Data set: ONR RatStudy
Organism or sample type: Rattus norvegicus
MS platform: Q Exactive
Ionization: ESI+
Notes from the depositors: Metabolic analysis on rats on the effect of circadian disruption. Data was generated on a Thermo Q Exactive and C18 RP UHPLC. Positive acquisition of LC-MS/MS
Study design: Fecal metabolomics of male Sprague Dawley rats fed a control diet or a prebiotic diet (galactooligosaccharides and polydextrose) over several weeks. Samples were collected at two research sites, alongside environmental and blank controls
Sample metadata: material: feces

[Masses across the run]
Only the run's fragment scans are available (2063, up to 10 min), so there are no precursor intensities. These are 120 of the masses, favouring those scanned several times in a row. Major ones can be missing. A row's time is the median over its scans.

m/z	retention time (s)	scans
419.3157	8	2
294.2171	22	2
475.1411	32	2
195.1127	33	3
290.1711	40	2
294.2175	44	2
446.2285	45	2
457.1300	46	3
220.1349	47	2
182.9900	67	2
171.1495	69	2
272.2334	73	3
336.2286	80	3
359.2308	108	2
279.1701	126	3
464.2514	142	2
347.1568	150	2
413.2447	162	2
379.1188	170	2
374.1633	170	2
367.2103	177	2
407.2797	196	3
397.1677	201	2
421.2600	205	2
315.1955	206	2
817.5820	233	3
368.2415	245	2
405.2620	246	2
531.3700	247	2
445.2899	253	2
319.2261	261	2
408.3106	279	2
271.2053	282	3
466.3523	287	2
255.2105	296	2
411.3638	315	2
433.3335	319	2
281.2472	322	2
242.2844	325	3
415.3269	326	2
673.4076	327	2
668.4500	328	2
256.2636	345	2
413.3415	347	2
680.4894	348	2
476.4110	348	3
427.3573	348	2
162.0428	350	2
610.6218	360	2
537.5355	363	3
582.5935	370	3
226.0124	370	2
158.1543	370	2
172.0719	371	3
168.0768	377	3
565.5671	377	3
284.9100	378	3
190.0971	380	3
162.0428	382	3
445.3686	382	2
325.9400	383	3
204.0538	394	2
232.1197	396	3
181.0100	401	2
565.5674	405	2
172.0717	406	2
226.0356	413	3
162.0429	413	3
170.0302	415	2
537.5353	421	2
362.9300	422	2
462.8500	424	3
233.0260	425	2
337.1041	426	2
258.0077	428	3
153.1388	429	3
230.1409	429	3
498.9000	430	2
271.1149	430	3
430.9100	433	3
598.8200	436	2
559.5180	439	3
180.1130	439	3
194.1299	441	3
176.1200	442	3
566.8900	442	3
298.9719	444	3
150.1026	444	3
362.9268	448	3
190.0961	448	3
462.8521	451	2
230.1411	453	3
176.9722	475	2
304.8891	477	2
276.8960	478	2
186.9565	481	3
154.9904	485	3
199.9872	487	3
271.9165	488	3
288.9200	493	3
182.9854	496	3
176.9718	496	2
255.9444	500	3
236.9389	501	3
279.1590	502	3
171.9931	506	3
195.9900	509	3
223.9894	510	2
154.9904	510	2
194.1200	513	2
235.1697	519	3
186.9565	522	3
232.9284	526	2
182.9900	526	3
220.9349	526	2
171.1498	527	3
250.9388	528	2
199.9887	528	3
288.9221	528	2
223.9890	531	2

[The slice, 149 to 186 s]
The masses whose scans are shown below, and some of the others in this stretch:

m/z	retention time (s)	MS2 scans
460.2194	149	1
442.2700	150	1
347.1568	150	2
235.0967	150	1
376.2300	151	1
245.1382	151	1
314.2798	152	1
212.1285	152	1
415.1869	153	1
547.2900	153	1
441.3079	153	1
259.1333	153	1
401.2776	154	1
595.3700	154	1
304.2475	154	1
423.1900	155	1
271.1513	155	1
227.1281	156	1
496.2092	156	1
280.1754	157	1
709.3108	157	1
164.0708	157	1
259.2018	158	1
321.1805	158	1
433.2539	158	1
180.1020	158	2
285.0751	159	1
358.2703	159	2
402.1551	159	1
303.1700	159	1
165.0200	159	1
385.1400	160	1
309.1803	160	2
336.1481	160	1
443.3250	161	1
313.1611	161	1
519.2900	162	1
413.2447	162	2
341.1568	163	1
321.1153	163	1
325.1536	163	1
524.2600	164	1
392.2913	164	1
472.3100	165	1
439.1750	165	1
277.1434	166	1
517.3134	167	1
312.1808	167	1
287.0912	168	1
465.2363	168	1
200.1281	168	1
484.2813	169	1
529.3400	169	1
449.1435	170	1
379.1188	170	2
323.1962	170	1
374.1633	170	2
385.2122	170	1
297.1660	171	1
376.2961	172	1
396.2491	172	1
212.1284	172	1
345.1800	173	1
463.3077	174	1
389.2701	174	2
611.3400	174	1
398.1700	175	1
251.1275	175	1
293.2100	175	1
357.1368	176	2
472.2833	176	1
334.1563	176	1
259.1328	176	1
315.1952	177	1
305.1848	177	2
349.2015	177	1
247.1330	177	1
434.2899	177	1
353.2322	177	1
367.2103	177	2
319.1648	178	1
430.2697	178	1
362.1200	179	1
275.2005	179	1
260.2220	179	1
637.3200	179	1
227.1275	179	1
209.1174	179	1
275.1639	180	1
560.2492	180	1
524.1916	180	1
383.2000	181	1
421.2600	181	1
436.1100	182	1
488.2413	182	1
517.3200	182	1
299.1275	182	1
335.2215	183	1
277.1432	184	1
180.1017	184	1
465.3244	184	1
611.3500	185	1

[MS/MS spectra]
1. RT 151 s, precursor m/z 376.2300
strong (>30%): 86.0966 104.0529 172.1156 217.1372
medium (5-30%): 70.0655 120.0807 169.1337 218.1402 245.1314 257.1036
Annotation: Small ions: 120.0807 C8H10N+, 86.0966 C5H12N+, 70.0655 C4H8N+. Often a marker: 86.0966 (leucine or isoleucine immonium), 70.0655 (proline immonium); isomers are possible. No formula scored well. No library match.

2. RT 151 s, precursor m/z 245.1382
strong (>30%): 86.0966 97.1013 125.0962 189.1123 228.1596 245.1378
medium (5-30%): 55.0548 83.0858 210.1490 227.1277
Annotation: Neutral losses: H2O to 227.1277, C6H10O5 to 83.0858. Small ions: 97.1013 C7H13+, 86.0966 C5H12N+, 83.0858 C6H11+, 55.0548 C4H7+. Often a marker: 86.0966 (leucine or isoleucine immonium); isomers are possible. No formula scored well. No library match.

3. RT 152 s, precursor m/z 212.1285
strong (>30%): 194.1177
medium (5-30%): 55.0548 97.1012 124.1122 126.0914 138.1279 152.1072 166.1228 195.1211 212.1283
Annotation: Ion C11H18NO3+, likely [M+H]+ of C11H17NO3; structure open.
Peaks: m/z 212.1283 precursor; m/z 194.1177 C11H16NO2+ (loss of H2O); m/z 166.1228 C10H16NO+ (loss of CH2O2); m/z 152.1072 C9H14NO+ (loss of C2H4O2); m/z 138.1279 C9H16N+ (loss of C2H2O3); m/z 126.0914 C7H12NO+ (loss of C4H6O2); m/z 124.1122 C8H14N+ (loss of C3H4O3); m/z 97.1012 C7H13+; m/z 55.0548 C4H7+

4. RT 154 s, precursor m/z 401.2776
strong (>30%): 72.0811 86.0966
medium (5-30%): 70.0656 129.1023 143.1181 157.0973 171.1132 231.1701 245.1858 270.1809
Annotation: Ion C19H37N4O5+, likely [M+H]+ of C19H36N4O5; structure open.
Peaks: m/z 270.1809 C13H24N3O3+; m/z 245.1858 C12H25N2O3+; m/z 231.1701 C11H23N2O3+; m/z 171.1132 C8H15N2O2+; m/z 157.0973 C7H13N2O2+; m/z 143.1181 C7H15N2O+; m/z 129.1023 C6H13N2O+; m/z 86.0966 C5H12N+; m/z 72.0811 C4H10N+; m/z 70.0656 C4H8N+

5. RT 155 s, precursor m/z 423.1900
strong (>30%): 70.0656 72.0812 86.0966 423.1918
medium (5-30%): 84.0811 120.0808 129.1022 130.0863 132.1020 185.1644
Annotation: Small ions: 120.0808 C8H10N+, 86.0966 C5H12N+, 84.0811 C5H10N+, 72.0812 C4H10N+, 70.0656 C4H8N+. Often a marker: 120.0808 (phenylalanine immonium), 86.0966 (leucine or isoleucine immonium), 84.0811 (lysine or pipecolate immonium); isomers are possible. No formula scored well. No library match.

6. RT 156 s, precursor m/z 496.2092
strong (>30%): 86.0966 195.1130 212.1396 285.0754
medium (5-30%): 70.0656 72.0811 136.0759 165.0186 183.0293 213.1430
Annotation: Small ions: 86.0966 C5H12N+, 72.0811 C4H10N+, 70.0656 C4H8N+. Often a marker: 86.0966 (leucine or isoleucine immonium), 70.0656 (proline immonium); isomers are possible. No formula scored well. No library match.

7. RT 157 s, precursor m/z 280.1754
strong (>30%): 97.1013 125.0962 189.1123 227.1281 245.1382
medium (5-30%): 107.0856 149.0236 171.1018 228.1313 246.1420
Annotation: Ion C12H26NO6+, likely [M+NH4]+ of C12H22O6; structure open.
Peaks: m/z 245.1382 C12H21O5+ (loss of H2O + NH3); m/z 227.1281 C12H19O4+ (loss of 2 H2O + NH3); m/z 189.1123 C9H17O4+ (loss of C3H9NO2); m/z 171.1018 C9H15O3+; m/z 125.0962 C8H13O+; m/z 107.0856 C8H11+; m/z 97.1013 C7H13+

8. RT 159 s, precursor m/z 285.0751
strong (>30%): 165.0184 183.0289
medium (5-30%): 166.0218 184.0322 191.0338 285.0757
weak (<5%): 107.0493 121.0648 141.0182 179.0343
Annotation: Composition C16H13O5+; not identified further.
Peaks: m/z 285.0757 precursor; m/z 191.0338 C10H7O4+ (loss of C6H6O); m/z 183.0289 C8H7O5+; m/z 165.0184 C8H5O4+; m/z 141.0182 C6H5O4+

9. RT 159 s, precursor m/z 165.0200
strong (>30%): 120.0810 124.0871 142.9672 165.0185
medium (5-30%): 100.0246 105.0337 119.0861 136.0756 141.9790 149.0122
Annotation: No formula scored well. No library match.

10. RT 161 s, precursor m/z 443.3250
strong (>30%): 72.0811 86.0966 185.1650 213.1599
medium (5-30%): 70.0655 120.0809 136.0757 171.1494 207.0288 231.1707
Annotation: Ion C22H43N4O5+, likely [M+H]+ of C22H42N4O5; structure open.
Peaks: m/z 231.1707 C11H23N2O3+; m/z 213.1599 C11H21N2O2+; m/z 185.1650 C10H21N2O+; m/z 171.1494 C9H19N2O+; m/z 136.0757 C8H10NO+; m/z 120.0809 C8H10N+; m/z 86.0966 C5H12N+; m/z 72.0811 C4H10N+; m/z 70.0655 C4H8N+

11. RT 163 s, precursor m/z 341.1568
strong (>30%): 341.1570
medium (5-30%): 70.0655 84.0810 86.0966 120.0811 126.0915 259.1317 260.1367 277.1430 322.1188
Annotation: Small ions: 120.0811 C8H10N+, 86.0966 C5H12N+, 84.0810 C5H10N+, 70.0655 C4H8N+. Often a marker: 120.0811 (phenylalanine immonium), 86.0966 (leucine or isoleucine immonium), 84.0810 (lysine or pipecolate immonium); isomers are possible. No formula scored well. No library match.

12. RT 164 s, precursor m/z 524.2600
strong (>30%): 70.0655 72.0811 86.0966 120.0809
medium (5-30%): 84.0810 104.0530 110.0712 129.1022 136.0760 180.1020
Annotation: Small ions: 120.0809 C8H10N+, 86.0966 C5H12N+, 84.0810 C5H10N+, 72.0811 C4H10N+, 70.0655 C4H8N+. Often a marker: 120.0809 (phenylalanine immonium), 86.0966 (leucine or isoleucine immonium), 84.0810 (lysine or pipecolate immonium); isomers are possible. No formula scored well. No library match.

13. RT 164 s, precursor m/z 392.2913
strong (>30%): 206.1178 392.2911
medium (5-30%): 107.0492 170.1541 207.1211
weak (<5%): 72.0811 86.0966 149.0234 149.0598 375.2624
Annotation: Ion C22H38N3O3+, likely [M+H]+ of C22H37N3O3; structure open.
Peaks: m/z 392.2911 precursor; m/z 206.1178 C12H16NO2+; m/z 170.1541 C10H20NO+; m/z 149.0598 C9H9O2+; m/z 107.0492 C7H7O+

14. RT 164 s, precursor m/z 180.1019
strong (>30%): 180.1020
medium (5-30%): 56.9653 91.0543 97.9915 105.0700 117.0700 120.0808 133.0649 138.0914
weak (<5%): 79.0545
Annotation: Composition C10H14NO2+; not identified further.
Peaks: m/z 180.1020 precursor; m/z 138.0914 C8H12NO+ (loss of C2H2O); m/z 133.0649 C9H9O+ (loss of CH5NO); m/z 120.0808 C8H10N+ (loss of C2H4O2); m/z 117.0700 C9H9+ (loss of CH5NO2); m/z 105.0700 C8H9+ (loss of C2H5NO2); m/z 91.0543 C7H7+ (loss of C3H7NO2); m/z 79.0545 C6H7+

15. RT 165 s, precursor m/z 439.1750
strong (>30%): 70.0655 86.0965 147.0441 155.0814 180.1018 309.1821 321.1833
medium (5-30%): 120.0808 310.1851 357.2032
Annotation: Small ions: 120.0808 C8H10N+, 86.0965 C5H12N+, 70.0655 C4H8N+. Often a marker: 120.0808 (phenylalanine immonium), 86.0965 (leucine or isoleucine immonium), 70.0655 (proline immonium); isomers are possible. No formula scored well. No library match.

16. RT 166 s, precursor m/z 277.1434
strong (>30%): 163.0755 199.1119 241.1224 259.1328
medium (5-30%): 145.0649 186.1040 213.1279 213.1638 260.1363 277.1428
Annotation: Composition C16H21O4+; not identified further.
Peaks: m/z 277.1428 precursor; m/z 259.1328 C16H19O3+ (loss of H2O); m/z 241.1224 C16H17O2+ (loss of 2 H2O); m/z 213.1279 C15H17O+ (loss of CH2O2 + H2O); m/z 199.1119 C14H15O+ (loss of C2H6O3); m/z 186.1040 C13H14O+•; m/z 163.0755 C10H11O2+; m/z 145.0649 C10H9O+

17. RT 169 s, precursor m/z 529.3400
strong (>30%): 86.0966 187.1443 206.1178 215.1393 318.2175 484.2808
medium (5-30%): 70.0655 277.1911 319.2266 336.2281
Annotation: Neutral losses: C2H7N to 484.2808. Small ions: 86.0966 C5H12N+, 70.0655 C4H8N+. Often a marker: 86.0966 (leucine or isoleucine immonium), 70.0655 (proline immonium); isomers are possible. No formula scored well. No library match.

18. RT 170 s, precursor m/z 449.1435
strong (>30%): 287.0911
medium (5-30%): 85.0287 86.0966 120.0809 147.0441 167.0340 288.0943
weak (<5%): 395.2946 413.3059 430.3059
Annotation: Neutral losses: C6H10O5 to 287.0911. Small ions: 120.0809 C8H10N+, 86.0966 C5H12N+, 85.0287 C4H5O2+. No formula scored well. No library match.

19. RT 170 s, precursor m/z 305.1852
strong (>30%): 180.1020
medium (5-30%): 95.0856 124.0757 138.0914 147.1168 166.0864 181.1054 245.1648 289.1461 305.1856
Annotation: Composition C17H25N2O3+; not identified further.
Peaks: m/z 305.1856 precursor; m/z 245.1648 C15H21N2O+ (loss of C2H4O2); m/z 180.1020 C10H14NO2+; m/z 166.0864 C9H12NO2+; m/z 147.1168 C11H15+; m/z 138.0914 C8H12NO+; m/z 124.0757 C7H10NO+; m/z 95.0856 C7H11+

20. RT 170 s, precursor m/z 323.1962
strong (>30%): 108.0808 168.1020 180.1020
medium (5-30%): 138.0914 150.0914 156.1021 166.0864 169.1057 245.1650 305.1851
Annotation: Ion formula probably C17H27N2O4+.
Peaks: m/z 305.1851 C17H25N2O3+ (loss of H2O); m/z 245.1650 C15H21N2O+ (loss of C2H6O3); m/z 180.1020 C10H14NO2+; m/z 168.1020 C9H14NO2+; m/z 166.0864 C9H12NO2+; m/z 156.1021 C8H14NO2+; m/z 150.0914 C9H12NO+; m/z 138.0914 C8H12NO+; m/z 108.0808 C7H10N+

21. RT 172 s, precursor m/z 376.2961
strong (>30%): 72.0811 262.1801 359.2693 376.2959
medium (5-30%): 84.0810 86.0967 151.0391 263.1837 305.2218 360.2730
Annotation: Ion C22H38N3O2+, likely [M+H]+ of C22H37N3O2; structure open.
Peaks: m/z 376.2959 precursor; m/z 359.2693 C22H35N2O2+ (loss of NH3); m/z 305.2218 C18H29N2O2+ (loss of C4H9N); m/z 262.1801 C16H24NO2+; m/z 86.0967 C5H12N+; m/z 84.0810 C5H10N+; m/z 72.0811 C4H10N+

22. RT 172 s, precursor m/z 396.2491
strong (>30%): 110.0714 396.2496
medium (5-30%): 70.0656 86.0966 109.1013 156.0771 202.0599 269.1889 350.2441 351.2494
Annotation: Ion C20H34N3O5+, likely [M+H]+ of C20H33N3O5; structure open.
Peaks: m/z 396.2496 precursor; m/z 350.2441 C19H32N3O3+ (loss of CH2O2); m/z 202.0599 C10H8N3O2+; m/z 156.0771 C6H10N3O2+; m/z 110.0714 C5H8N3+; m/z 109.1013 C8H13+; m/z 86.0966 C5H12N+; m/z 70.0656 C4H8N+
Structure candidates for C20H33N3O5 [M+H]+, most likely first: O=C(O)CCCCCCCCCCCCC(=O)NC(Cc1cnc[nH]1)C(=O)O (in silico) 0.15; CCCCCCCCCCOC(=O)CCC(=O)NC(Cc1cnc[nH]1)C(=O)O (in silico) 0.03; other 0.82

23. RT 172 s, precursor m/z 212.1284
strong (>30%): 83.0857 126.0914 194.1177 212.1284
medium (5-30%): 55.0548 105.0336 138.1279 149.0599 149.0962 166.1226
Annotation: Composition C11H18NO3+; not identified further.
Peaks: m/z 212.1284 precursor; m/z 194.1177 C11H16NO2+ (loss of H2O); m/z 166.1226 C10H16NO+ (loss of CH2O2); m/z 149.0962 C10H13O+ (loss of CH5NO2); m/z 149.0599 C9H9O2+; m/z 138.1279 C9H16N+ (loss of C2H2O3); m/z 126.0914 C7H12NO+ (loss of C4H6O2); m/z 105.0336 C7H5O+; m/z 83.0857 C6H11+; m/z 55.0548 C4H7+

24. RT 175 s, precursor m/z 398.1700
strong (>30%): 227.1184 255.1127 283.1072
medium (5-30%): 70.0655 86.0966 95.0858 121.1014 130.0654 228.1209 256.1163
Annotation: Ion C21H24N3O5+, likely [M+H]+ of C21H23N3O5; structure open.
Peaks: m/z 283.1072 C16H15N2O3+; m/z 255.1127 C15H15N2O2+; m/z 227.1184 C14H15N2O+; m/z 130.0654 C9H8N+; m/z 121.1014 C9H13+; m/z 95.0858 C7H11+; m/z 86.0966 C5H12N+; m/z 70.0655 C4H8N+

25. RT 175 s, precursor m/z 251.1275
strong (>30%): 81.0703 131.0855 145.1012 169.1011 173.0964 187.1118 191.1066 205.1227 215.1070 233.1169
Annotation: Composition C14H19O4+; not identified further.
Peaks: m/z 233.1169 C14H17O3+ (loss of H2O); m/z 215.1070 C14H15O2+ (loss of 2 H2O); m/z 205.1227 C13H17O2+ (loss of CH2O2); m/z 191.1066 C12H15O2+ (loss of C2H4O2); m/z 187.1118 C13H15O+ (loss of CH2O2 + H2O); m/z 173.0964 C12H13O+ (loss of C2H6O3); m/z 169.1011 C13H13+; m/z 145.1012 C11H13+; m/z 131.0855 C10H11+; m/z 81.0703 C6H9+

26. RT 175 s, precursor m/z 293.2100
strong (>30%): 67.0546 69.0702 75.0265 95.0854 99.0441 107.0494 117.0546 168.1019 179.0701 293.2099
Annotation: Composition C18H29O3+; not identified further.
Peaks: m/z 293.2099 precursor; m/z 179.0701 C10H11O3+; m/z 117.0546 C5H9O3+; m/z 107.0494 C7H7O+; m/z 99.0441 C5H7O2+; m/z 95.0854 C7H11+; m/z 69.0702 C5H9+; m/z 67.0546 C5H7+

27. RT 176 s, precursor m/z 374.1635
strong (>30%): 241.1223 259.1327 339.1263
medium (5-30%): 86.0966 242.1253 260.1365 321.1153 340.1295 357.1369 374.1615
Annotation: Ion C17H28NO6S+, likely [M+NH4]+ of C17H24O6S; structure open.
Peaks: m/z 374.1615 precursor; m/z 357.1369 C17H25O6S+ (loss of NH3); m/z 339.1263 C17H23O5S+ (loss of H2O + NH3); m/z 321.1153 C17H21O4S+ (loss of 2 H2O + NH3); m/z 259.1327 C16H19O3+; m/z 241.1223 C16H17O2+

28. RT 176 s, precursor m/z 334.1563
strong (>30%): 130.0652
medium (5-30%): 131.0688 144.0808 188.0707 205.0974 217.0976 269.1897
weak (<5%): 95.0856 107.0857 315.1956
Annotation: Tentatively O=C(O)C(Cc1c[nH]c2ccccc12)NCc1c[nH]c2ccccc12 (C20H19N3O2, [M+H]+).
Peaks: m/z 217.0976 C12H13N2O2+; m/z 205.0974 C11H13N2O2+; m/z 188.0707 C11H10NO2+; m/z 144.0808 C10H10N+; m/z 130.0652 C9H8N+; m/z 95.0856 C7H11+
Structure candidates for C20H19N3O2 [M+H]+, most likely first: O=C(O)C(Cc1c[nH]c2ccccc12)NCc1c[nH]c2ccccc12 0.63; other 0.37

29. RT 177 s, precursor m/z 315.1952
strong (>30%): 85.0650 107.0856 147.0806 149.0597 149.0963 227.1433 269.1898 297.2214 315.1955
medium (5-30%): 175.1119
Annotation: Composition C20H27O3+; not identified further.
Peaks: m/z 315.1955 precursor; m/z 269.1898 C19H25O+ (loss of CH2O2); m/z 227.1433 C16H19O+ (loss of C4H8O2); m/z 175.1119 C12H15O+; m/z 149.0963 C10H13O+; m/z 149.0597 C9H9O2+; m/z 147.0806 C10H11O+; m/z 107.0856 C8H11+; m/z 85.0650 C5H9O+

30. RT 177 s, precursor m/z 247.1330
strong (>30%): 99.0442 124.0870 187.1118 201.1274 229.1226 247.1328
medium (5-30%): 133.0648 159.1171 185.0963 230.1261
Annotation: Composition C15H19O3+; not identified further.
Peaks: m/z 247.1328 precursor; m/z 229.1226 C15H17O2+ (loss of H2O); m/z 201.1274 C14H17O+ (loss of CH2O2); m/z 187.1118 C13H15O+ (loss of C2H4O2); m/z 185.0963 C13H13O+ (loss of C2H6O2); m/z 159.1171 C12H15+ (loss of C3H4O3); m/z 133.0648 C9H9O+; m/z 99.0442 C5H7O2+

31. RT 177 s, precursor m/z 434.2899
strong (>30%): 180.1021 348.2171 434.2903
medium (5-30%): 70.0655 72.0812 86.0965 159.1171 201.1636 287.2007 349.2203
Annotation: Composition C25H40NO5+; not identified further.
Peaks: m/z 434.2903 precursor; m/z 348.2171 C20H30NO4+ (loss of C5H10O); m/z 287.2007 C19H27O2+; m/z 201.1636 C15H21+; m/z 180.1021 C10H14NO2+; m/z 159.1171 C12H15+; m/z 86.0965 C5H12N+; m/z 72.0812 C4H10N+; m/z 70.0655 C4H8N+

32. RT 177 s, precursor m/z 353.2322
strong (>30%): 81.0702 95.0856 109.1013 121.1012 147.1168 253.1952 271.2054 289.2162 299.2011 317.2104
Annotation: Composition C20H33O5+; not identified further.
Peaks: m/z 317.2104 C20H29O3+ (loss of 2 H2O); m/z 299.2011 C20H27O2+ (loss of 3 H2O); m/z 289.2162 C19H29O2+ (loss of CH2O2 + H2O); m/z 271.2054 C19H27O+; m/z 253.1952 C19H25+; m/z 147.1168 C11H15+; m/z 121.1012 C9H13+; m/z 109.1013 C8H13+; m/z 95.0856 C7H11+; m/z 81.0702 C6H9+

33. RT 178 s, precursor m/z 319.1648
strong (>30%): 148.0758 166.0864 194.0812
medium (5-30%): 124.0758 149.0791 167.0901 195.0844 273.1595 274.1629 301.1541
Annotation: Ion C17H23N2O4+, likely [M+H]+ of C17H22N2O4; structure open.
Peaks: m/z 301.1541 C17H21N2O3+ (loss of H2O); m/z 273.1595 C16H21N2O2+ (loss of CH2O2); m/z 194.0812 C10H12NO3+; m/z 166.0864 C9H12NO2+; m/z 148.0758 C9H10NO+; m/z 124.0758 C7H10NO+

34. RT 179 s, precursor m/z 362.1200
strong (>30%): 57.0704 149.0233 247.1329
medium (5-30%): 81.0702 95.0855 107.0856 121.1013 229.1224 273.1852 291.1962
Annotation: Small ions: 121.1013 C9H13+, 107.0856 C8H11+, 95.0855 C7H11+, 81.0702 C6H9+, 57.0704 C4H9+. No formula scored well. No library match.

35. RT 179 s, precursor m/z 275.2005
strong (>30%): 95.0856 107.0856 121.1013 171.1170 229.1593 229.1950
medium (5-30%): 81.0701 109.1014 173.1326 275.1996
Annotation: Composition C18H27O2+; not identified further.
Peaks: m/z 275.1996 precursor; m/z 229.1950 C17H25+ (loss of CH2O2); m/z 229.1593 C16H21O+ (loss of C2H6O); m/z 173.1326 C13H17+; m/z 171.1170 C13H15+; m/z 121.1013 C9H13+; m/z 109.1014 C8H13+; m/z 107.0856 C8H11+; m/z 95.0856 C7H11+; m/z 81.0701 C6H9+

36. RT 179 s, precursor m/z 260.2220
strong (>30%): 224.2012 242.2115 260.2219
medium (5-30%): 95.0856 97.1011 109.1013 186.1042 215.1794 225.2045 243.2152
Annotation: Ion C14H30NO3+, likely [M+H]+ of C14H29NO3; structure open.
Peaks: m/z 260.2219 precursor; m/z 242.2115 C14H28NO2+ (loss of H2O); m/z 224.2012 C14H26NO+ (loss of 2 H2O); m/z 109.1013 C8H13+; m/z 97.1011 C7H13+; m/z 95.0856 C7H11+

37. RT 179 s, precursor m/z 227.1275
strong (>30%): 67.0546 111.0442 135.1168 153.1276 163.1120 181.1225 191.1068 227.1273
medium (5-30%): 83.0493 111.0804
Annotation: Ion C12H19O4+, likely [M+H]+ of C12H18O4; structure open.
Peaks: m/z 227.1273 precursor; m/z 191.1068 C12H15O2+ (loss of 2 H2O); m/z 181.1225 C11H17O2+ (loss of CH2O2); m/z 163.1120 C11H15O+ (loss of CH2O2 + H2O); m/z 153.1276 C10H17O+ (loss of C2H2O3); m/z 135.1168 C10H15+ (loss of C2H4O4); m/z 111.0804 C7H11O+; m/z 111.0442 C6H7O2+; m/z 83.0493 C5H7O+; m/z 67.0546 C5H7+

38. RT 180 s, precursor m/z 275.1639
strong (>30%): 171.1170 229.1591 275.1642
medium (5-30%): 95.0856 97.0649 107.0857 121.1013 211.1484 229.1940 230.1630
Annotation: Composition C17H23O3+; not identified further.
Peaks: m/z 275.1642 precursor; m/z 229.1591 C16H21O+ (loss of CH2O2); m/z 211.1484 C16H19+ (loss of CH2O2 + H2O); m/z 171.1170 C13H15+; m/z 121.1013 C9H13+; m/z 107.0857 C8H11+; m/z 97.0649 C6H9O+; m/z 95.0856 C7H11+

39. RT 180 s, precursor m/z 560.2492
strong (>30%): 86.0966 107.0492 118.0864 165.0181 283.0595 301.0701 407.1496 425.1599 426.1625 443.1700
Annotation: Small ions: 118.0864 C5H12NO2+, 86.0966 C5H12N+. Often a marker: 86.0966 (leucine or isoleucine immonium); isomers are possible. No formula scored well. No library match.

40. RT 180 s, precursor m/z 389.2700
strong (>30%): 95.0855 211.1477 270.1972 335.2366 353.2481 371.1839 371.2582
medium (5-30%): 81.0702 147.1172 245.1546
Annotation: Precursor ion composition C24H37O4+; no structure assigned.
Peaks: m/z 371.2582 C24H35O3+ (loss of H2O); m/z 353.2481 C24H33O2+ (loss of 2 H2O); m/z 335.2366 C24H31O+ (loss of 3 H2O); m/z 270.1972 C19H26O+•; m/z 245.1546 C16H21O2+; m/z 211.1477 C16H19+; m/z 147.1172 C11H15+; m/z 95.0855 C7H11+; m/z 81.0702 C6H9+

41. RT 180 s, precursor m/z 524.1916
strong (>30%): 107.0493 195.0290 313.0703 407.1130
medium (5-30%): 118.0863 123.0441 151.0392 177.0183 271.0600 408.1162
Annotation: Ion formula probably C28H30NO9+.
Peaks: m/z 407.1130 C23H19O7+; m/z 313.0703 C17H13O6+; m/z 271.0600 C15H11O5+; m/z 195.0290 C9H7O5+; m/z 177.0183 C9H5O4+; m/z 151.0392 C8H7O3+; m/z 123.0441 C7H7O2+; m/z 118.0863 C5H12NO2+; m/z 107.0493 C7H7O+

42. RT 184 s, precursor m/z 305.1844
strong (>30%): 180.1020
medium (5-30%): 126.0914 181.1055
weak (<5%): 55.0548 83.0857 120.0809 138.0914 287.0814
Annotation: Formula candidates: C17H25N2O3+ 0.14. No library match.

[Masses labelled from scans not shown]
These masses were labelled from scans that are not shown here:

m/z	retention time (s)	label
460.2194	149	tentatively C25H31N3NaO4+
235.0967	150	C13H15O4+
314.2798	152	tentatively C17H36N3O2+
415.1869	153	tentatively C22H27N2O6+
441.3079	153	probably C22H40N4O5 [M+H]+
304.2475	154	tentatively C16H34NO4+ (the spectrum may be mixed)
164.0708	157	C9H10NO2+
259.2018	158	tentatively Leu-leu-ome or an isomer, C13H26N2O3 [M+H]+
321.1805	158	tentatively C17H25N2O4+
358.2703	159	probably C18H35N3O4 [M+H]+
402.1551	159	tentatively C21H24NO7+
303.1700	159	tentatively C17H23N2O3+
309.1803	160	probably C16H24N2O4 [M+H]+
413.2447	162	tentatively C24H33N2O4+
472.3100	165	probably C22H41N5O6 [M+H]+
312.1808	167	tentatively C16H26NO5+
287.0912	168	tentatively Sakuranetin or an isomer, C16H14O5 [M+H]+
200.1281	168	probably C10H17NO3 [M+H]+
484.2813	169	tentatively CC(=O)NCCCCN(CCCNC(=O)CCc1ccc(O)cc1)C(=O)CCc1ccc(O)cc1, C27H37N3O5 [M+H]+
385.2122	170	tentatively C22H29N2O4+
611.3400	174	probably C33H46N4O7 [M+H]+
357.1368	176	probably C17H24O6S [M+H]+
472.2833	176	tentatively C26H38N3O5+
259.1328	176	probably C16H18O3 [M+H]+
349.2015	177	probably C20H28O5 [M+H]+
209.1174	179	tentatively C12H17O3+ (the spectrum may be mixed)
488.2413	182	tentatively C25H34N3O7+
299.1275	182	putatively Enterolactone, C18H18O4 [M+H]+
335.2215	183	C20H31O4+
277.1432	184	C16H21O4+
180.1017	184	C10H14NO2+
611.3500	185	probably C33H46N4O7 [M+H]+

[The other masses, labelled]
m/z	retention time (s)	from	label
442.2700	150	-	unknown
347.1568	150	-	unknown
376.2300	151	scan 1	unknown
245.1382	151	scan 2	unknown
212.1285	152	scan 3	probably C11H17NO3 [M+H]+
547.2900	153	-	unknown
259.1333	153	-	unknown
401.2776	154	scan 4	probably C19H36N4O5 [M+H]+
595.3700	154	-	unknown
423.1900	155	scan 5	unknown
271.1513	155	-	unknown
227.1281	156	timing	probably [M+H-2H2O]+ of the molecule that gives 280.1754 (C12H22O6)
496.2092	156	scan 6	unknown
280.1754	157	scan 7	probably C12H22O6 [M+NH4]+
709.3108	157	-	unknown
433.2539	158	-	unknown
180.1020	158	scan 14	C10H14NO2+
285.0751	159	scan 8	C16H13O5+
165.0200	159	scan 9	unknown
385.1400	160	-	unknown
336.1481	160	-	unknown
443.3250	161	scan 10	probably C22H42N4O5 [M+H]+
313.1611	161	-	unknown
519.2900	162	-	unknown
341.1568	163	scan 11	unknown
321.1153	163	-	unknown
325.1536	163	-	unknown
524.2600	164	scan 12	unknown
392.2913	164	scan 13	probably C22H37N3O3 [M+H]+
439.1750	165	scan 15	unknown
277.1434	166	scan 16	C16H21O4+
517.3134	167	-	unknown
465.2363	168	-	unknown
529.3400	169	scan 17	unknown
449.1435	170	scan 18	unknown
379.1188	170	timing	probably [M+Na]+ of the molecule that gives 374.1633 (C17H24O6S)
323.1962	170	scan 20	tentatively C17H27N2O4+
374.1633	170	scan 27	probably C17H24O6S [M+NH4]+
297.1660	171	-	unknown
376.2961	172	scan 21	probably C22H37N3O2 [M+H]+
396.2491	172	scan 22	probably C20H33N3O5 [M+H]+
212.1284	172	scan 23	C11H18NO3+
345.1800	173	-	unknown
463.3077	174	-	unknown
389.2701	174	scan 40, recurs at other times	C24H37O4+ (perhaps background, or a peak's tail)
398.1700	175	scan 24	probably C21H23N3O5 [M+H]+
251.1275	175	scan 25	C14H19O4+
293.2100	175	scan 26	C18H29O3+
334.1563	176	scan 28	tentatively O=C(O)C(Cc1c[nH]c2ccccc12)NCc1c[nH]c2ccccc12, C20H19N3O2 [M+H]+
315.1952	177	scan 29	C20H27O3+
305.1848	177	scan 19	C17H25N2O3+
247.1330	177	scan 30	C15H19O3+
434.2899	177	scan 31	C25H40NO5+
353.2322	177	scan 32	C20H33O5+
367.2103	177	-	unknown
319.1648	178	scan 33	probably C17H22N2O4 [M+H]+
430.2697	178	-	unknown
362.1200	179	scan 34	unknown
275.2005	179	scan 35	C18H27O2+
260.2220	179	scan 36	probably C14H29NO3 [M+H]+
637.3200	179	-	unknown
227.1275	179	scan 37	probably C12H18O4 [M+H]+
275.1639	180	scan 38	C17H23O3+
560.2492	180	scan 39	unknown
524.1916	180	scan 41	tentatively C28H30NO9+
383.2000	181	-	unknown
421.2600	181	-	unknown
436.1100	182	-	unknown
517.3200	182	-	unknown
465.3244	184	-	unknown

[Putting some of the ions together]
- At 157 s, 2 masses probably come from one molecule, C12H22O6: 280.1754 [M+NH4]+ and 227.1281 [M+H-2H2O]+.
- At 170 s, 2 masses probably come from one molecule, C17H24O6S: 374.1633 [M+NH4]+ and 379.1188 [M+Na]+.